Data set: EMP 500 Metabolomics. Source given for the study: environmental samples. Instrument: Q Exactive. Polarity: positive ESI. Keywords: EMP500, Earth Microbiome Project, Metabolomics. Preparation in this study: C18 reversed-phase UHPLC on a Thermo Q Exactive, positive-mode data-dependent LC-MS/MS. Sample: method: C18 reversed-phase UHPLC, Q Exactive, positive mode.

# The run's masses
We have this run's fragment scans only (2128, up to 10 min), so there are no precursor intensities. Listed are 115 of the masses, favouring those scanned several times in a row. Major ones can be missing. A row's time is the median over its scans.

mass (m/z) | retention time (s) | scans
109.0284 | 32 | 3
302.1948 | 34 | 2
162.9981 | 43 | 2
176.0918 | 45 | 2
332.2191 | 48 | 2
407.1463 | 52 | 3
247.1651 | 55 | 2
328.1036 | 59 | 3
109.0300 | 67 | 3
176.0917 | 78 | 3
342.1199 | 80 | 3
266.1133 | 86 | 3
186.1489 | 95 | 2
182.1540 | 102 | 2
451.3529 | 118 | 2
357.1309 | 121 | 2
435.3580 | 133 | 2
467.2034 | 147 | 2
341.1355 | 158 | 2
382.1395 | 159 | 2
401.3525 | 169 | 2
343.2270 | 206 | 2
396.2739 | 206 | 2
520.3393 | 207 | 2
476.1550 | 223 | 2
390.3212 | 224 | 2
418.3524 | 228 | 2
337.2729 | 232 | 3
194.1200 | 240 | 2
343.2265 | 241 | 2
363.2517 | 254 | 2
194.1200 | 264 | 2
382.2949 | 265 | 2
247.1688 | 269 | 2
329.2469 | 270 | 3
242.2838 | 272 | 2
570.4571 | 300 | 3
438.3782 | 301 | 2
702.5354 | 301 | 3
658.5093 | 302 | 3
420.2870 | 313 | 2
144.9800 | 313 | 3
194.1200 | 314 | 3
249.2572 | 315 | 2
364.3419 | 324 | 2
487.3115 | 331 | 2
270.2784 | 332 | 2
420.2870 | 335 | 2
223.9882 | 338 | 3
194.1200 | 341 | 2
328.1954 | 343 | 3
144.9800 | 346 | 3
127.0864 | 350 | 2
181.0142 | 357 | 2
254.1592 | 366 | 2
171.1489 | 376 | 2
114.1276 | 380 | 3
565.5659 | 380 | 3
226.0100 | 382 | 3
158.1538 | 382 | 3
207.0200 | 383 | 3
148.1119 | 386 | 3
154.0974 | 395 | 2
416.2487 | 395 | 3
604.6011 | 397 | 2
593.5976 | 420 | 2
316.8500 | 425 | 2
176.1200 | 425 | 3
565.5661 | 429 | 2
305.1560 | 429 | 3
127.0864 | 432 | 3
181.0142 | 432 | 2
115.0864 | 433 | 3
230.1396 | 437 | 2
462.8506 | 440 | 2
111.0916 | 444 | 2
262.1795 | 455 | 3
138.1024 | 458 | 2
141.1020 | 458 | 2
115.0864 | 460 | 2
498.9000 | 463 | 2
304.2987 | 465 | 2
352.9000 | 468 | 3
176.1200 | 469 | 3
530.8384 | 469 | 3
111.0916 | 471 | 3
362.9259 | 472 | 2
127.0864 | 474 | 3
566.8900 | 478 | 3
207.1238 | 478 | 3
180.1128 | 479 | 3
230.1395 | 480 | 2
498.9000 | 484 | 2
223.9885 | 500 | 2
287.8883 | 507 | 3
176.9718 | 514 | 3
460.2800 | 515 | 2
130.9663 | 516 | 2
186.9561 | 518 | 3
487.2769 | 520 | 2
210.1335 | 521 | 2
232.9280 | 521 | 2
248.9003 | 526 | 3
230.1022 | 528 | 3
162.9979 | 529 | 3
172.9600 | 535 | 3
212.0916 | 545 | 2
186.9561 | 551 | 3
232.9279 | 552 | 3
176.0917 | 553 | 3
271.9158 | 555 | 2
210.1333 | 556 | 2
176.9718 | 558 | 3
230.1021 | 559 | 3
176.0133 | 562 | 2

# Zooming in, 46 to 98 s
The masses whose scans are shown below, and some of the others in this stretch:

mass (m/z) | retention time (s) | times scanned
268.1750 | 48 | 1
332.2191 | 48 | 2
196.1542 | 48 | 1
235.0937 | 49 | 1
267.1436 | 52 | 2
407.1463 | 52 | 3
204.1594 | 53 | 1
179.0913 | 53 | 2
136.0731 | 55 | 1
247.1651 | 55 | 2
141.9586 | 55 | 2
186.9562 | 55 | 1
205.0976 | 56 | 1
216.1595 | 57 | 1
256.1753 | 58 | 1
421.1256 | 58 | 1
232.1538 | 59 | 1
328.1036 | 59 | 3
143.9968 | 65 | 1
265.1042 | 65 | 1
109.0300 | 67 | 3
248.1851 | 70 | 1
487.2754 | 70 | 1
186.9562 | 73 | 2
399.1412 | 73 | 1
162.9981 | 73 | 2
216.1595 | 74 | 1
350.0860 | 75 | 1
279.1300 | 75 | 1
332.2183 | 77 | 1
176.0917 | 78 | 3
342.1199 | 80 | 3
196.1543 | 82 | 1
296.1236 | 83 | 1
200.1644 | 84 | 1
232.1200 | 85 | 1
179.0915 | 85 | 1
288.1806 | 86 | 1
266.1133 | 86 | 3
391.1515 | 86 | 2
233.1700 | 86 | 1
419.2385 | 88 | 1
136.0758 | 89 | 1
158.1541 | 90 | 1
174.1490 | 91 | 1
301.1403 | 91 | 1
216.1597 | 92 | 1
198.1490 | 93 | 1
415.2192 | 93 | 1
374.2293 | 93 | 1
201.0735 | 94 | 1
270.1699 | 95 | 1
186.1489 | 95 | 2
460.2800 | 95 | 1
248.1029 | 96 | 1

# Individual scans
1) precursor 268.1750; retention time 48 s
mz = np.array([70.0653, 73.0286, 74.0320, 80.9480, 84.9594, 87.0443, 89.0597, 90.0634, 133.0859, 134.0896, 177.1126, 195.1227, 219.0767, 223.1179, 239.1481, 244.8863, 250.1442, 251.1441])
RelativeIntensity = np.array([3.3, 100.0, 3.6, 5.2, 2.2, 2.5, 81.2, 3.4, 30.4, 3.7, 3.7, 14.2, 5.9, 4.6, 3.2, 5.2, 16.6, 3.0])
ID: Likely formula C11H22O6 ([M+NH4]+, ion C11H26NO6+). Estimated probability 0.98.
Structure candidates for C11H22O6 [M+NH4]+, most likely first: CCOCCOCCOCCOCCOC=O (in silico) (10%) | 3-[2-[2-[2-(2-hydroxyethoxy)ethoxy]ethoxy]ethoxy]propanal, O=CCCOCCOCCOCCOCCO (9%) | 2-[2-[2-[2-(oxiran-2-ylmethoxy)ethoxy]ethoxy]ethoxy]ethanol, OCCOCCOCCOCCOCC1CO1 (4%) | none of these (77%)
Peaks: m/z 73.0286 C3H5O2+ | m/z 89.0597 C4H9O2+ | m/z 133.0859 C6H13O3+ | m/z 195.1227 C8H19O5+ loss of C3H7NO | m/z 223.1179 C9H19O6+ loss of C2H7N

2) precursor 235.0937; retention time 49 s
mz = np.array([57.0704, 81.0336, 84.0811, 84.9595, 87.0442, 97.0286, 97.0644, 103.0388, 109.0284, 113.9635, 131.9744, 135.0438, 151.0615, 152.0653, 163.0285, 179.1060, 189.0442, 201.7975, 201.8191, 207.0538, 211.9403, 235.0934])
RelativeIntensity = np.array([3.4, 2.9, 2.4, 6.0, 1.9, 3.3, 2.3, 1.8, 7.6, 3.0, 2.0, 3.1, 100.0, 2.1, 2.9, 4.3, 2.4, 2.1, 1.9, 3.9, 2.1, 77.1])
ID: Tentative composition C11H16NaO4+. Another ion of the same compound would help confirm this.

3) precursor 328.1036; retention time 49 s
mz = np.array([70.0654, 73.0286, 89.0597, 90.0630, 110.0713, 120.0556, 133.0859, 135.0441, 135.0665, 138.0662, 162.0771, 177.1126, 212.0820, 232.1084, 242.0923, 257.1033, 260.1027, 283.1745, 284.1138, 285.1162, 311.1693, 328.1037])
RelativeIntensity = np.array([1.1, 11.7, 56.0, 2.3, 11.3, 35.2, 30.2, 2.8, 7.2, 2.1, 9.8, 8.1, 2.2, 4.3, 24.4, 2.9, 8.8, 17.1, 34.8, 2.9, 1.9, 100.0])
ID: Likely formula C15H13N5O4 ([M+H]+, ion C15H14N5O4+). Estimated probability 0.90.
Peaks: m/z 73.0286 C3H5O2+ | m/z 110.0713 C5H8N3+ | m/z 120.0556 C6H6N3+ | m/z 135.0441 C8H7O2+ | m/z 135.0665 C6H7N4+ | m/z 162.0771 C7H8N5+ | m/z 212.0820 C12H10N3O+ | m/z 232.1084 C12H14N3O2+ loss of C3N2O2 | m/z 242.0923 C13H12N3O2+ loss of C2H2N2O2 | m/z 257.1033 C13H13N4O2+ loss of C2HNO2 | m/z 260.1027 C13H14N3O3+ loss of C2N2O | m/z 284.1138 C14H14N5O2+ loss of CO2 | m/z 328.1037 C15H14N5O4+ (precursor)

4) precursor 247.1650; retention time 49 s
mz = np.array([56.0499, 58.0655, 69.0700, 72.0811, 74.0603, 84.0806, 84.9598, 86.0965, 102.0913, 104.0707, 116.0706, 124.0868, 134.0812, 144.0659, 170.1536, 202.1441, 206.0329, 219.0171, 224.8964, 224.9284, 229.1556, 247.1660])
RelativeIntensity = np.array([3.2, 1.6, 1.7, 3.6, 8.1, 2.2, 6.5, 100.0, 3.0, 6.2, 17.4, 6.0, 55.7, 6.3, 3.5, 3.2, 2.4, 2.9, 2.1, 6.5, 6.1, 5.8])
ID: Likely formula C11H22N2O4 ([M+H]+, ion C11H23N2O4+). Estimated probability 0.98.
Structure candidates for C11H22N2O4 [M+H]+, most likely first: CCC(C)C(N)C(=O)NC(C(=O)OC)C(C)O (in silico) (10%) | none of these (90%)
Peaks: m/z 74.0603 C3H8NO+ | m/z 86.0965 C5H12N+ | m/z 104.0707 C4H10NO2+ | m/z 116.0706 C5H10NO2+ | m/z 134.0812 C5H12NO3+ | m/z 144.0659 C6H10NO3+ | m/z 229.1556 C11H21N2O3+ loss of H2O | m/z 247.1660 C11H23N2O4+ (precursor)

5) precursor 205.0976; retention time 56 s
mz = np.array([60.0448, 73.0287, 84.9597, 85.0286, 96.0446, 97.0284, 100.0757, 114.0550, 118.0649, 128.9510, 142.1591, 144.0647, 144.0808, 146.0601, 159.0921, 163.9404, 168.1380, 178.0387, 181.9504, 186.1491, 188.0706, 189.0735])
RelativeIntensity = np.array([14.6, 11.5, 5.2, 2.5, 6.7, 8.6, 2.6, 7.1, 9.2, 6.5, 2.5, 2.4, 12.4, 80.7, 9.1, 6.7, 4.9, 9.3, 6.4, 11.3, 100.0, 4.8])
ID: [M+H]+ of C11H12N2O2. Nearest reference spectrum Tryptophan, NC(Cc1c[nH]c2ccccc12)C(=O)O; the fit is partial, so an isomer is as likely. Alternative with the same formula: O=C(O)CNCc1c[nH]c2ccccc12.
Peaks: m/z 118.0649 C8H8N+ loss of C3H5NO2 | m/z 144.0808 C10H10N+ loss of CH3NO2 | m/z 146.0601 C9H8NO+ loss of C2H5NO | m/z 159.0921 C10H11N2+ loss of CH2O2 | m/z 188.0706 C11H10NO2+ loss of NH3

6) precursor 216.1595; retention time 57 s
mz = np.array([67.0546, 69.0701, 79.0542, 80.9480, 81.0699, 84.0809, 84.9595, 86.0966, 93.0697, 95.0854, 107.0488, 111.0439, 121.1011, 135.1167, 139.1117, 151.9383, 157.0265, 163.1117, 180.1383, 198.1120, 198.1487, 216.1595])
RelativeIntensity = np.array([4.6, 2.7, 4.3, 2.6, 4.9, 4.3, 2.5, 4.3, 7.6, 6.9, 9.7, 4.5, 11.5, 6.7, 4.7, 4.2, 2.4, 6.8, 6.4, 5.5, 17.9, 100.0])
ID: Likely formula C11H21NO3 ([M+H]+, ion C11H22NO3+). Estimated probability 0.86.
Peaks: m/z 67.0546 C5H7+ | m/z 69.0701 C5H9+ | m/z 79.0542 C6H7+ | m/z 81.0699 C6H9+ | m/z 84.0809 C5H10N+ | m/z 86.0966 C5H12N+ | m/z 93.0697 C7H9+ | m/z 95.0854 C7H11+ | m/z 107.0488 C7H7O+ | m/z 111.0439 C6H7O2+ | m/z 121.1011 C9H13+ | m/z 135.1167 C10H15+ | m/z 139.1117 C9H15O+ loss of C2H7NO2 | m/z 163.1117 C11H15O+ loss of 2 H2O + NH3 | m/z 180.1383 C11H18NO+ loss of 2 H2O | m/z 198.1487 C11H20NO2+ loss of H2O | m/z 216.1595 C11H22NO3+ (precursor)

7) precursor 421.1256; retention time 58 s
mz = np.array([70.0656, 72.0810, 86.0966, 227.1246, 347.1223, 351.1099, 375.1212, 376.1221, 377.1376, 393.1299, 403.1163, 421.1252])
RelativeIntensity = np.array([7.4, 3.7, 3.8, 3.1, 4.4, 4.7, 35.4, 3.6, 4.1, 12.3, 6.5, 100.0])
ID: Losses from the precursor: H2O to 403.1163, CO2 to 377.1376, CH2O2 to 375.1212. Small ions: 86.0966 C5H12N+, 72.0810 C4H10N+, 70.0656 C4H8N+. Commonly read as 70.0656 (proline immonium), though other structures fit.

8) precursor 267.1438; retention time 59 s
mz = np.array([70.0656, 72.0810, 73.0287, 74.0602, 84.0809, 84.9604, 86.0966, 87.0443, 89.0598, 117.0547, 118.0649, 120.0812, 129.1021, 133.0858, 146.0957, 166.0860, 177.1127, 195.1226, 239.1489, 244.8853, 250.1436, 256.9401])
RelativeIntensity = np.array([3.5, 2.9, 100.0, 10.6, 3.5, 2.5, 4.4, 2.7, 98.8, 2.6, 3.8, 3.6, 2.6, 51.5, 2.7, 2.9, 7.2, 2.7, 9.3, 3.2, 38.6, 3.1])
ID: Likely formula C11H22O7 ([M+H]+, ion C11H23O7+). Estimated probability 0.96.
Structure candidates for C11H22O7 [M+H]+, most likely first: O=COCCOCCOCCOCCOCCO (in silico) (22%) | none of these (78%)
Peaks: m/z 73.0287 C3H5O2+ | m/z 89.0598 C4H9O2+ | m/z 133.0858 C6H13O3+ | m/z 177.1127 C8H17O4+ loss of C3H6O3 | m/z 239.1489 C10H23O6+ loss of CO

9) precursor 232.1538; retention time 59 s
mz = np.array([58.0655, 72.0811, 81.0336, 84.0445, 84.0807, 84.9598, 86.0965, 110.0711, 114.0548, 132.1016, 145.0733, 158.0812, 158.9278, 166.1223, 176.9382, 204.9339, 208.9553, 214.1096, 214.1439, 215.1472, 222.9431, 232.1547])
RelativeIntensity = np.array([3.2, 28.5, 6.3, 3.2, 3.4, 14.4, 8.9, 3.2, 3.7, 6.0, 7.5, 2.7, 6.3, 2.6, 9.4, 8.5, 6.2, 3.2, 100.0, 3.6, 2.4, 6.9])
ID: Ion formula C11H22NO4+; adduct and structure open. Estimated probability 0.98.
Peaks: m/z 72.0811 C4H10N+ | m/z 81.0336 C5H5O+ | m/z 86.0965 C5H12N+ | m/z 132.1016 C6H14NO2+ | m/z 214.1439 C11H20NO3+ loss of H2O | m/z 232.1547 C11H22NO4+ (precursor)

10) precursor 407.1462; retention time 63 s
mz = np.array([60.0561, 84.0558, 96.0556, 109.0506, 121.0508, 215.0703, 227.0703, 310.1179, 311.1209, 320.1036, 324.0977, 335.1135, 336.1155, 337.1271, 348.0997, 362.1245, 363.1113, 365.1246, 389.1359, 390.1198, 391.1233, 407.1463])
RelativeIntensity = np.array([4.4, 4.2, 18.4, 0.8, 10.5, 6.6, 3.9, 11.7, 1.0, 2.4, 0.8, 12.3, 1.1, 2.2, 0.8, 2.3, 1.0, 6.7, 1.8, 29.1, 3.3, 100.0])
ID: Losses from the precursor: NH3 to 390.1198. Small ions: 121.0508 C5H5N4+, 96.0556 C4H6N3+, 84.0558 C3H6N3+. Candidate ion formulas, none certain: C20H19N6O4+ 0.18.

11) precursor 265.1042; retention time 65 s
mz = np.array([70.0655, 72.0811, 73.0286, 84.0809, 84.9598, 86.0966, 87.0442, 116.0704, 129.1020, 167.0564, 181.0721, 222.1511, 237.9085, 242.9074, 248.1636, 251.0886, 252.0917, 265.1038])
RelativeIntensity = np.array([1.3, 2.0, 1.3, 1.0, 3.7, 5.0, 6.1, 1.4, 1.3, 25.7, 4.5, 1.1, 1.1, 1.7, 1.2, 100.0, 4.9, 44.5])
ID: Tentative composition C12H18NaO5+. Another ion of the same compound would help confirm this. Estimated probability 0.85.
Peaks: m/z 87.0442 C4H7O2+ | m/z 251.0886 C11H16NaO5+ loss of CH2 | m/z 265.1038 C12H18NaO5+ (precursor)

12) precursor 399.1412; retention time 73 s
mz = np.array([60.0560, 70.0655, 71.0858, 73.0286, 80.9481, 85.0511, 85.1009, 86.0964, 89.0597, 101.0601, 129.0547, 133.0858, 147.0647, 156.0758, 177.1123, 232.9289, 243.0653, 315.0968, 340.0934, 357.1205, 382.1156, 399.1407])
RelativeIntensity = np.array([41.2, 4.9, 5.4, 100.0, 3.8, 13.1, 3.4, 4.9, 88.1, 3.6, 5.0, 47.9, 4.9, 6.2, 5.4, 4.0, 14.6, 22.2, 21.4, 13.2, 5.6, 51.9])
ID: Small ions: 133.0858 C6H13O3+, 89.0597 C4H9O2+, 73.0286 C3H5O2+, 71.0858 C5H11+. Commonly read as 133.0858 (polyethylene glycol unit), 89.0597 (polyethylene glycol unit), though other structures fit.

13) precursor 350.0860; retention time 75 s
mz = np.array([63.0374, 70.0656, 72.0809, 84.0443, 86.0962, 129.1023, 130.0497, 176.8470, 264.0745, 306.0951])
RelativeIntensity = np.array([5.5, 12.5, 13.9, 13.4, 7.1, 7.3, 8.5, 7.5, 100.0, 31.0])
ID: Likely formula C15H13N5O4 ([M+Na]+, ion C15H13N5NaO4+). Another ion of the same compound would help confirm this. Estimated probability 0.80.
Peaks: m/z 70.0656 C4H8N+ | m/z 84.0443 C4H6NO+ | m/z 130.0497 C5H8NO3+ | m/z 264.0745 C13H11N3NaO2+ loss of C2H2N2O2 | m/z 306.0951 C14H13N5NaO2+ loss of CO2

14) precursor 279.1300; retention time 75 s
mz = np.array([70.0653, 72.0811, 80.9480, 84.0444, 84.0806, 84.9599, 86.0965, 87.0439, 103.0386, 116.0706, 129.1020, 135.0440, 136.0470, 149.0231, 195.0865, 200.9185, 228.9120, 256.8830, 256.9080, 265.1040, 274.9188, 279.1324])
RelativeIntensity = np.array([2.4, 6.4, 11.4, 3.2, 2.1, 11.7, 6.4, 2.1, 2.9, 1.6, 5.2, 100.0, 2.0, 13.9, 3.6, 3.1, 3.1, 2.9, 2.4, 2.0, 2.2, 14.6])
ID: Small ions: 129.1020 C6H13N2O+, 86.0965 C5H12N+, 72.0811 C4H10N+.

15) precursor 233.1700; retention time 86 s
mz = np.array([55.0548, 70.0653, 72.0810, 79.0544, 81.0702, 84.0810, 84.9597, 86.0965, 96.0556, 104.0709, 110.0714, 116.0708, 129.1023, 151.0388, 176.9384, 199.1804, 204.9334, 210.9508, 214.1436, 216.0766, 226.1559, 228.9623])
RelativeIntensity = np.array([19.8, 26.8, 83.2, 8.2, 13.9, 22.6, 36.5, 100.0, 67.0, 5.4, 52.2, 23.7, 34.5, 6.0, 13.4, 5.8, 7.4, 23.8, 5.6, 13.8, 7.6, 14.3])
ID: Small ions: 129.1023 C6H13N2O+, 86.0965 C5H12N+, 84.0810 C5H10N+, 72.0810 C4H10N+, 70.0653 C4H8N+, 55.0548 C4H7+. Commonly read as 86.0965 (leucine or isoleucine immonium), 84.0810 (lysine or pipecolate immonium), 70.0653 (proline immonium), though other structures fit.

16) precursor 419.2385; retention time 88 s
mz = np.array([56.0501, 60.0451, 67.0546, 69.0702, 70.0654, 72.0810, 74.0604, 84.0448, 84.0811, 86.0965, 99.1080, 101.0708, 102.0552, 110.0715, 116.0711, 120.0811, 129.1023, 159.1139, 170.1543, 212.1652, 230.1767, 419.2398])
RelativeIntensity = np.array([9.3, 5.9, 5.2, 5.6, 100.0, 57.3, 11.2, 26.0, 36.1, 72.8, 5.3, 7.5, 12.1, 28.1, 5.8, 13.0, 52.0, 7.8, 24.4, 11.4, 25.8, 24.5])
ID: Likely formula C20H30N6O4 ([M+H]+, ion C20H31N6O4+). Estimated probability 0.88.
Structure candidates for C20H30N6O4 [M+H]+, most likely first: Pro-Arg-Phe, NC(N)=NCCCC(NC(=O)C1CCCN1)C(=O)NC(Cc1ccccc1)C(=O)O (19%) | none of these (81%)
Peaks: m/z 56.0501 C3H6N+ | m/z 60.0451 C2H6NO+ | m/z 67.0546 C5H7+ | m/z 69.0702 C5H9+ | m/z 70.0654 C4H8N+ | m/z 72.0810 C4H10N+ | m/z 74.0604 C3H8NO+ | m/z 84.0448 C4H6NO+ | m/z 84.0811 C5H10N+ | m/z 86.0965 C5H12N+ | m/z 101.0708 C4H9N2O+ | m/z 102.0552 C4H8NO2+ | m/z 110.0715 C5H8N3+ | m/z 116.0711 C5H10NO2+ | m/z 120.0811 C8H10N+ | m/z 129.1023 C6H13N2O+ | m/z 170.1543 C10H20NO+ | m/z 212.1652 C12H22NO2+ | m/z 230.1767 C15H22N2+• | m/z 419.2398 C20H31N6O4+ (precursor)

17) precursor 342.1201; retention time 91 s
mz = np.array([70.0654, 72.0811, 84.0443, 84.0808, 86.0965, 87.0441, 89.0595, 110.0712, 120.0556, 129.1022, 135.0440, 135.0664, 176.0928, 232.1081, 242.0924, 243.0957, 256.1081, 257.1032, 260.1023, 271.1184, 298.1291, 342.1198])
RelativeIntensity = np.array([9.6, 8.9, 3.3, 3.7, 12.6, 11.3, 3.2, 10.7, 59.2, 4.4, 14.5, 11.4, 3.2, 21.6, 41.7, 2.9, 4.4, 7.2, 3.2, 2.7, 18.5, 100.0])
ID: Tentatively CNC1=NC(=Nc2nc(Cc3ccc4c(c3)OCO4)cn2C)C(=O)O1 (C16H15N5O4, [M+H]+). Estimated probability 0.52.
Structure candidates for C16H15N5O4 [M+H]+, most likely first: CNC1=NC(=Nc2nc(Cc3ccc4c(c3)OCO4)cn2C)C(=O)O1 (52%) | clathridine A, CN1C(=O)N=C(Nc2nc(Cc3ccc4c(c3)OCO4)cn2C)C1=O (11%) | none of these (37%)
Peaks: m/z 70.0654 C4H8N+ | m/z 72.0811 C4H10N+ | m/z 84.0443 C4H6NO+ | m/z 84.0808 C5H10N+ | m/z 87.0441 C4H7O2+ | m/z 110.0712 C5H8N3+ | m/z 120.0556 C6H6N3+ | m/z 135.0440 C8H7O2+ | m/z 135.0664 C6H7N4+ | m/z 176.0928 C8H10N5+ | m/z 232.1081 C12H14N3O2+ | m/z 242.0924 C13H12N3O2+ | m/z 256.1081 C14H14N3O2+ loss of C2H2N2O2 | m/z 257.1032 C13H13N4O2+ loss of C3H3NO2 | m/z 260.1023 C13H14N3O3+ loss of C3H2N2O | m/z 271.1184 C14H15N4O2+ loss of C2HNO2 | m/z 298.1291 C15H16N5O2+ loss of CO2 | m/z 342.1198 C16H16N5O4+ (precursor)

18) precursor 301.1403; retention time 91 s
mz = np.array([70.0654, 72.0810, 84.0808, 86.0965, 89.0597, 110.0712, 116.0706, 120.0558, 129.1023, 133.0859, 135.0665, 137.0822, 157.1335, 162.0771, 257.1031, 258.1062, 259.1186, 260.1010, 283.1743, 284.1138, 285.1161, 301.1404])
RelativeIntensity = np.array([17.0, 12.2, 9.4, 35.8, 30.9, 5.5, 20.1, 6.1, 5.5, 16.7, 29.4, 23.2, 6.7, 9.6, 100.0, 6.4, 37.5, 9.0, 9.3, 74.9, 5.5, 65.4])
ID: Tentative composition C14H17N6O2+. Estimated probability 0.66.
Peaks: m/z 70.0654 C4H8N+ | m/z 72.0810 C4H10N+ | m/z 84.0808 C5H10N+ | m/z 86.0965 C5H12N+ | m/z 110.0712 C5H8N3+ | m/z 116.0706 C5H10NO2+ | m/z 120.0558 C6H6N3+ | m/z 129.1023 C6H13N2O+ | m/z 135.0665 C6H7N4+ | m/z 137.0822 C6H9N4+ | m/z 162.0771 C7H8N5+ | m/z 257.1031 C13H13N4O2+ loss of CH4N2 | m/z 259.1186 C13H15N4O2+ loss of CH2N2 | m/z 284.1138 C14H14N5O2+ loss of NH3 | m/z 301.1404 C14H17N6O2+ (precursor)

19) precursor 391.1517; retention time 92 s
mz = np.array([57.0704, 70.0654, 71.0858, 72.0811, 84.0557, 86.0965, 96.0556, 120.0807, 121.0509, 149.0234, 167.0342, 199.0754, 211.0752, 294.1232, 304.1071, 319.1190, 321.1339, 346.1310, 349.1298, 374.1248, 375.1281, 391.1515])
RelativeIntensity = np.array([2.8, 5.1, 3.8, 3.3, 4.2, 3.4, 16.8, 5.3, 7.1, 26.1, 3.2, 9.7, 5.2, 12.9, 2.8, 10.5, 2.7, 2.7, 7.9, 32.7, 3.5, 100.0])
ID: Likely formula C20H18N6O3 ([M+H]+, ion C20H19N6O3+). Estimated probability 0.91.
Peaks: m/z 57.0704 C4H9+ | m/z 70.0654 C4H8N+ | m/z 71.0858 C5H11+ | m/z 72.0811 C4H10N+ | m/z 84.0557 C3H6N3+ | m/z 96.0556 C4H6N3+ | m/z 120.0807 C8H10N+ | m/z 121.0509 C5H5N4+ | m/z 149.0234 C8H5O3+ | m/z 199.0754 C13H11O2+ | m/z 211.0752 C14H11O2+ | m/z 294.1232 C17H16N3O2+ loss of C3H3N3O | m/z 304.1071 C18H14N3O2+ loss of C2H5N3O | m/z 319.1190 C18H15N4O2+ loss of C2H4N2O | m/z 321.1339 C18H17N4O2+ loss of C2H2N2O | m/z 346.1310 C19H16N5O2+ loss of CH3NO | m/z 349.1298 C19H17N4O3+ loss of CH2N2 | m/z 374.1248 C20H16N5O3+ loss of NH3 | m/z 391.1515 C20H19N6O3+ (precursor)

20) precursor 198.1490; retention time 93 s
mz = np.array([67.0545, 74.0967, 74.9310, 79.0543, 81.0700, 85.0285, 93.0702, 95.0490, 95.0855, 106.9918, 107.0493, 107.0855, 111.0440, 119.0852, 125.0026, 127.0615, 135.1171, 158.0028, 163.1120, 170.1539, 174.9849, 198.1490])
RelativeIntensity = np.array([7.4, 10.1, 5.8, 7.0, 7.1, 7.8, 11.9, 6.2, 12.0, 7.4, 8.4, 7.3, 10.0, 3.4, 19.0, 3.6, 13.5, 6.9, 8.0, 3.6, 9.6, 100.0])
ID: Tentative composition C11H20NO2+. Estimated probability 0.68.
Structure candidates, most likely first: Dihydroactinidiolide, CC1(C)CCCC2(C)OC(=O)C=C12 as [M+NH4]+ (8%) | 4-amino-8-methylspiro[4.4]nonane-1-carboxylic acid, CC1CCC2(C1)C(N)CCC2C(=O)O as [M+H]+ (3%) | 3-amino-6,7-dimethylspiro[3.4]octane-1-carboxylic acid, CC1CC2(CC1C)C(N)CC2C(=O)O as [M+H]+ (3%) | none of these (86%)
Peaks: m/z 67.0545 C5H7+ | m/z 74.0967 C4H12N+ | m/z 79.0543 C6H7+ | m/z 81.0700 C6H9+ | m/z 85.0285 C4H5O2+ | m/z 93.0702 C7H9+ | m/z 95.0490 C6H7O+ | m/z 95.0855 C7H11+ | m/z 107.0493 C7H7O+ | m/z 107.0855 C8H11+ loss of C3H9NO2 | m/z 111.0440 C6H7O2+ loss of C5H13N | m/z 119.0852 C9H11+ | m/z 135.1171 C10H15+ loss of CH5NO2 | m/z 163.1120 C11H15O+ loss of H2O + NH3 | m/z 170.1539 C10H20NO+ loss of CO | m/z 198.1490 C11H20NO2+ (precursor)

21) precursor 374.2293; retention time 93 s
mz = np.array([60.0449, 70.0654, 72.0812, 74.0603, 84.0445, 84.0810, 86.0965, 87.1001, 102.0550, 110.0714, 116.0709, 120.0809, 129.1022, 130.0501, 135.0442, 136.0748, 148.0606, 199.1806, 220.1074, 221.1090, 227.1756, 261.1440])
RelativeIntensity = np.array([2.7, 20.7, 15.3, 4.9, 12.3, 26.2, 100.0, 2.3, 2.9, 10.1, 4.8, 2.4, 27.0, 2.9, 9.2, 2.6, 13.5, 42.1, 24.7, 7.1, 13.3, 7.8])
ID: Tentatively Ile-Ile-Glu, CCC(C)C(N)C(=O)NC(C(=O)NC(CCC(=O)O)C(=O)O)C(C)CC or a related isomer (C17H31N3O6, [M+H]+). Estimated probability 0.51.
Structure candidates for C17H31N3O6 [M+H]+, most likely first: Ile-Ile-Glu, CCC(C)C(N)C(=O)NC(C(=O)NC(CCC(=O)O)C(=O)O)C(C)CC (16%) | Leu-Leu-Glu, CC(C)CC(N)C(=O)NC(CC(C)C)C(=O)NC(CCC(=O)O)C(=O)O (10%) | Ile-Leu-Glu, CCC(C)C(N)C(=O)NC(CC(C)C)C(=O)NC(CCC(=O)O)C(=O)O (7%) | Leu-Ile-Glu, CCC(C)C(NC(=O)C(N)CC(C)C)C(=O)NC(CCC(=O)O)C(=O)O (5%) | none of these (62%)
Peaks: m/z 70.0654 C4H8N+ | m/z 72.0812 C4H10N+ | m/z 74.0603 C3H8NO+ | m/z 84.0445 C4H6NO+ | m/z 84.0810 C5H10N+ | m/z 86.0965 C5H12N+ | m/z 110.0714 C5H8N3+ | m/z 116.0709 C5H10NO2+ | m/z 129.1022 C6H13N2O+ | m/z 135.0442 C8H7O2+ | m/z 148.0606 C5H10NO4+ | m/z 199.1806 C11H23N2O+ | m/z 227.1756 C12H23N2O2+ | m/z 261.1440 C11H21N2O5+

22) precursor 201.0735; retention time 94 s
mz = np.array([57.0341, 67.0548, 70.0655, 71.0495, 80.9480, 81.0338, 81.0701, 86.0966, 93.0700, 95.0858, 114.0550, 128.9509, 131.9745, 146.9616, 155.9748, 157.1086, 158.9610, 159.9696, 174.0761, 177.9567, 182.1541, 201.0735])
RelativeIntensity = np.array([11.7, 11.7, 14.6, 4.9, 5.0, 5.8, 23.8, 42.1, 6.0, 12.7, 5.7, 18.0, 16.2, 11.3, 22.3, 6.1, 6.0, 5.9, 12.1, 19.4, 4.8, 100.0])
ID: Likely inorganic or metal-containing ion. A better scan would help confirm this. Estimated probability 0.78.

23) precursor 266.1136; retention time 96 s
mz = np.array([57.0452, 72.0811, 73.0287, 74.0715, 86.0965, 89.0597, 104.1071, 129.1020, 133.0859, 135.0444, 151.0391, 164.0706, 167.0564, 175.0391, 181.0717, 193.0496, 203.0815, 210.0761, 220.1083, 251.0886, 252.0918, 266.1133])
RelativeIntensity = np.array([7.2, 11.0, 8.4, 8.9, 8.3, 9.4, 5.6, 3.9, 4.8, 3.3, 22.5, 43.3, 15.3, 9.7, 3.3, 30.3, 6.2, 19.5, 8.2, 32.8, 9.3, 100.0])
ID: Likely formula C12H15N3O4 ([M+H]+, ion C12H16N3O4+). Estimated probability 0.96.
Peaks: m/z 57.0452 C2H5N2+ | m/z 72.0811 C4H10N+ | m/z 73.0287 C3H5O2+ | m/z 86.0965 C5H12N+ | m/z 89.0597 C4H9O2+ | m/z 129.1020 C6H13N2O+ | m/z 133.0859 C6H13O3+ | m/z 135.0444 C8H7O2+ | m/z 151.0391 C8H7O3+ | m/z 164.0706 C9H10NO2+ | m/z 175.0391 C10H7O3+ loss of C2H9N3O | m/z 193.0496 C10H9O4+ loss of C2H7N3 | m/z 203.0815 C11H11N2O2+ loss of CH5NO2 | m/z 210.0761 C10H12NO4+ loss of C2H4N2 | m/z 220.1083 C11H14N3O2+ loss of CH2O2 | m/z 266.1133 C12H16N3O4+ (precursor)

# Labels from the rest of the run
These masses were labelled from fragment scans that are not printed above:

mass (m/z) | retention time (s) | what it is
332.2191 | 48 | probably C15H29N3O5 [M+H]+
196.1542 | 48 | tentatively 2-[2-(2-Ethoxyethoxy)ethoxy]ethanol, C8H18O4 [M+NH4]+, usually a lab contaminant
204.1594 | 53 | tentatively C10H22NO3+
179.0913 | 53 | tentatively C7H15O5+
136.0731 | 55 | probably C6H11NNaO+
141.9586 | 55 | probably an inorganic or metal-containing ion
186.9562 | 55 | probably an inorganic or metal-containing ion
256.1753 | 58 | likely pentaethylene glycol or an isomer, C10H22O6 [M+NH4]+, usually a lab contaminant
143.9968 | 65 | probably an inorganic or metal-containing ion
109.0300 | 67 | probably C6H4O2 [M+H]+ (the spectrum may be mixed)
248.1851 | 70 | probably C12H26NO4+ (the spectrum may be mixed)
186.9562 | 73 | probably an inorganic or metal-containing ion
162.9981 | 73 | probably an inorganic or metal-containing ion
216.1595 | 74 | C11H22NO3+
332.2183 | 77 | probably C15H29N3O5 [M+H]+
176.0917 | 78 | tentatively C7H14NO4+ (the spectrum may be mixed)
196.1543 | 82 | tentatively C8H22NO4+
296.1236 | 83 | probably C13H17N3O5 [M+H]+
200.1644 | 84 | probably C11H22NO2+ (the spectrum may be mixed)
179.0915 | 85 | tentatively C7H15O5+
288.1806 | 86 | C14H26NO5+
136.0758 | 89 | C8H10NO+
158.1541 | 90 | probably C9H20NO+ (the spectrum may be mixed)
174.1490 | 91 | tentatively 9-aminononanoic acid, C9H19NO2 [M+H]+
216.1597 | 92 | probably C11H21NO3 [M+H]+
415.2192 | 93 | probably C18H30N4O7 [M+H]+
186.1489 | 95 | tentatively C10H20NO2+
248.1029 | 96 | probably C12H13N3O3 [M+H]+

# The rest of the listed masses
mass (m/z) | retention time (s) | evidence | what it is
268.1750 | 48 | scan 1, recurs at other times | probably C11H22O6 [M+NH4]+ (perhaps background, or a peak's tail)
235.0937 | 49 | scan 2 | tentatively C11H16NaO4+
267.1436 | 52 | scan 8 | probably C11H22O7 [M+H]+
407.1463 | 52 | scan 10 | unlabelled
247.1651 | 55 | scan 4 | probably C11H22N2O4 [M+H]+
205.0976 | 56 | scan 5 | tentatively Tryptophan or an isomer, C11H12N2O2 [M+H]+
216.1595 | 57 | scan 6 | probably C11H21NO3 [M+H]+
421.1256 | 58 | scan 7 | unlabelled
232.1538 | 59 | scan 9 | C11H22NO4+
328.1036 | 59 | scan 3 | probably C15H13N5O4 [M+H]+
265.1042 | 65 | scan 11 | tentatively C12H18NaO5+
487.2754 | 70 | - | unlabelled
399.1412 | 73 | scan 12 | unlabelled
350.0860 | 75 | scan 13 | probably C15H13N5O4 [M+Na]+
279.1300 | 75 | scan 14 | unlabelled
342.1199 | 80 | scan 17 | tentatively CNC1=NC(=Nc2nc(Cc3ccc4c(c3)OCO4)cn2C)C(=O)O1, C16H15N5O4 [M+H]+
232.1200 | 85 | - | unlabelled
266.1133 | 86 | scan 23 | probably C12H15N3O4 [M+H]+
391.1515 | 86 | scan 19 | probably C20H18N6O3 [M+H]+
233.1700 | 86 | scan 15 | unlabelled
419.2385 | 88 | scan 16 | probably C20H30N6O4 [M+H]+
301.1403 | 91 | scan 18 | tentatively C14H17N6O2+
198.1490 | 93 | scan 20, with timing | probably [M+H-H2O]+ of the molecule that gives 216.1597 (C11H21NO3)
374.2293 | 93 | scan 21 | tentatively Ile-Ile-Glu or an isomer, C17H31N3O6 [M+H]+
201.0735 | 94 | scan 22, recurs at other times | probably an inorganic or metal-containing ion (perhaps background, or a peak's tail)
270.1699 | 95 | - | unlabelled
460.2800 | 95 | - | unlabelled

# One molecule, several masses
- At 92 s, 2 masses probably come from one molecule, C11H21NO3: 216.1597 [M+H]+ and 198.1490 [M+H-H2O]+.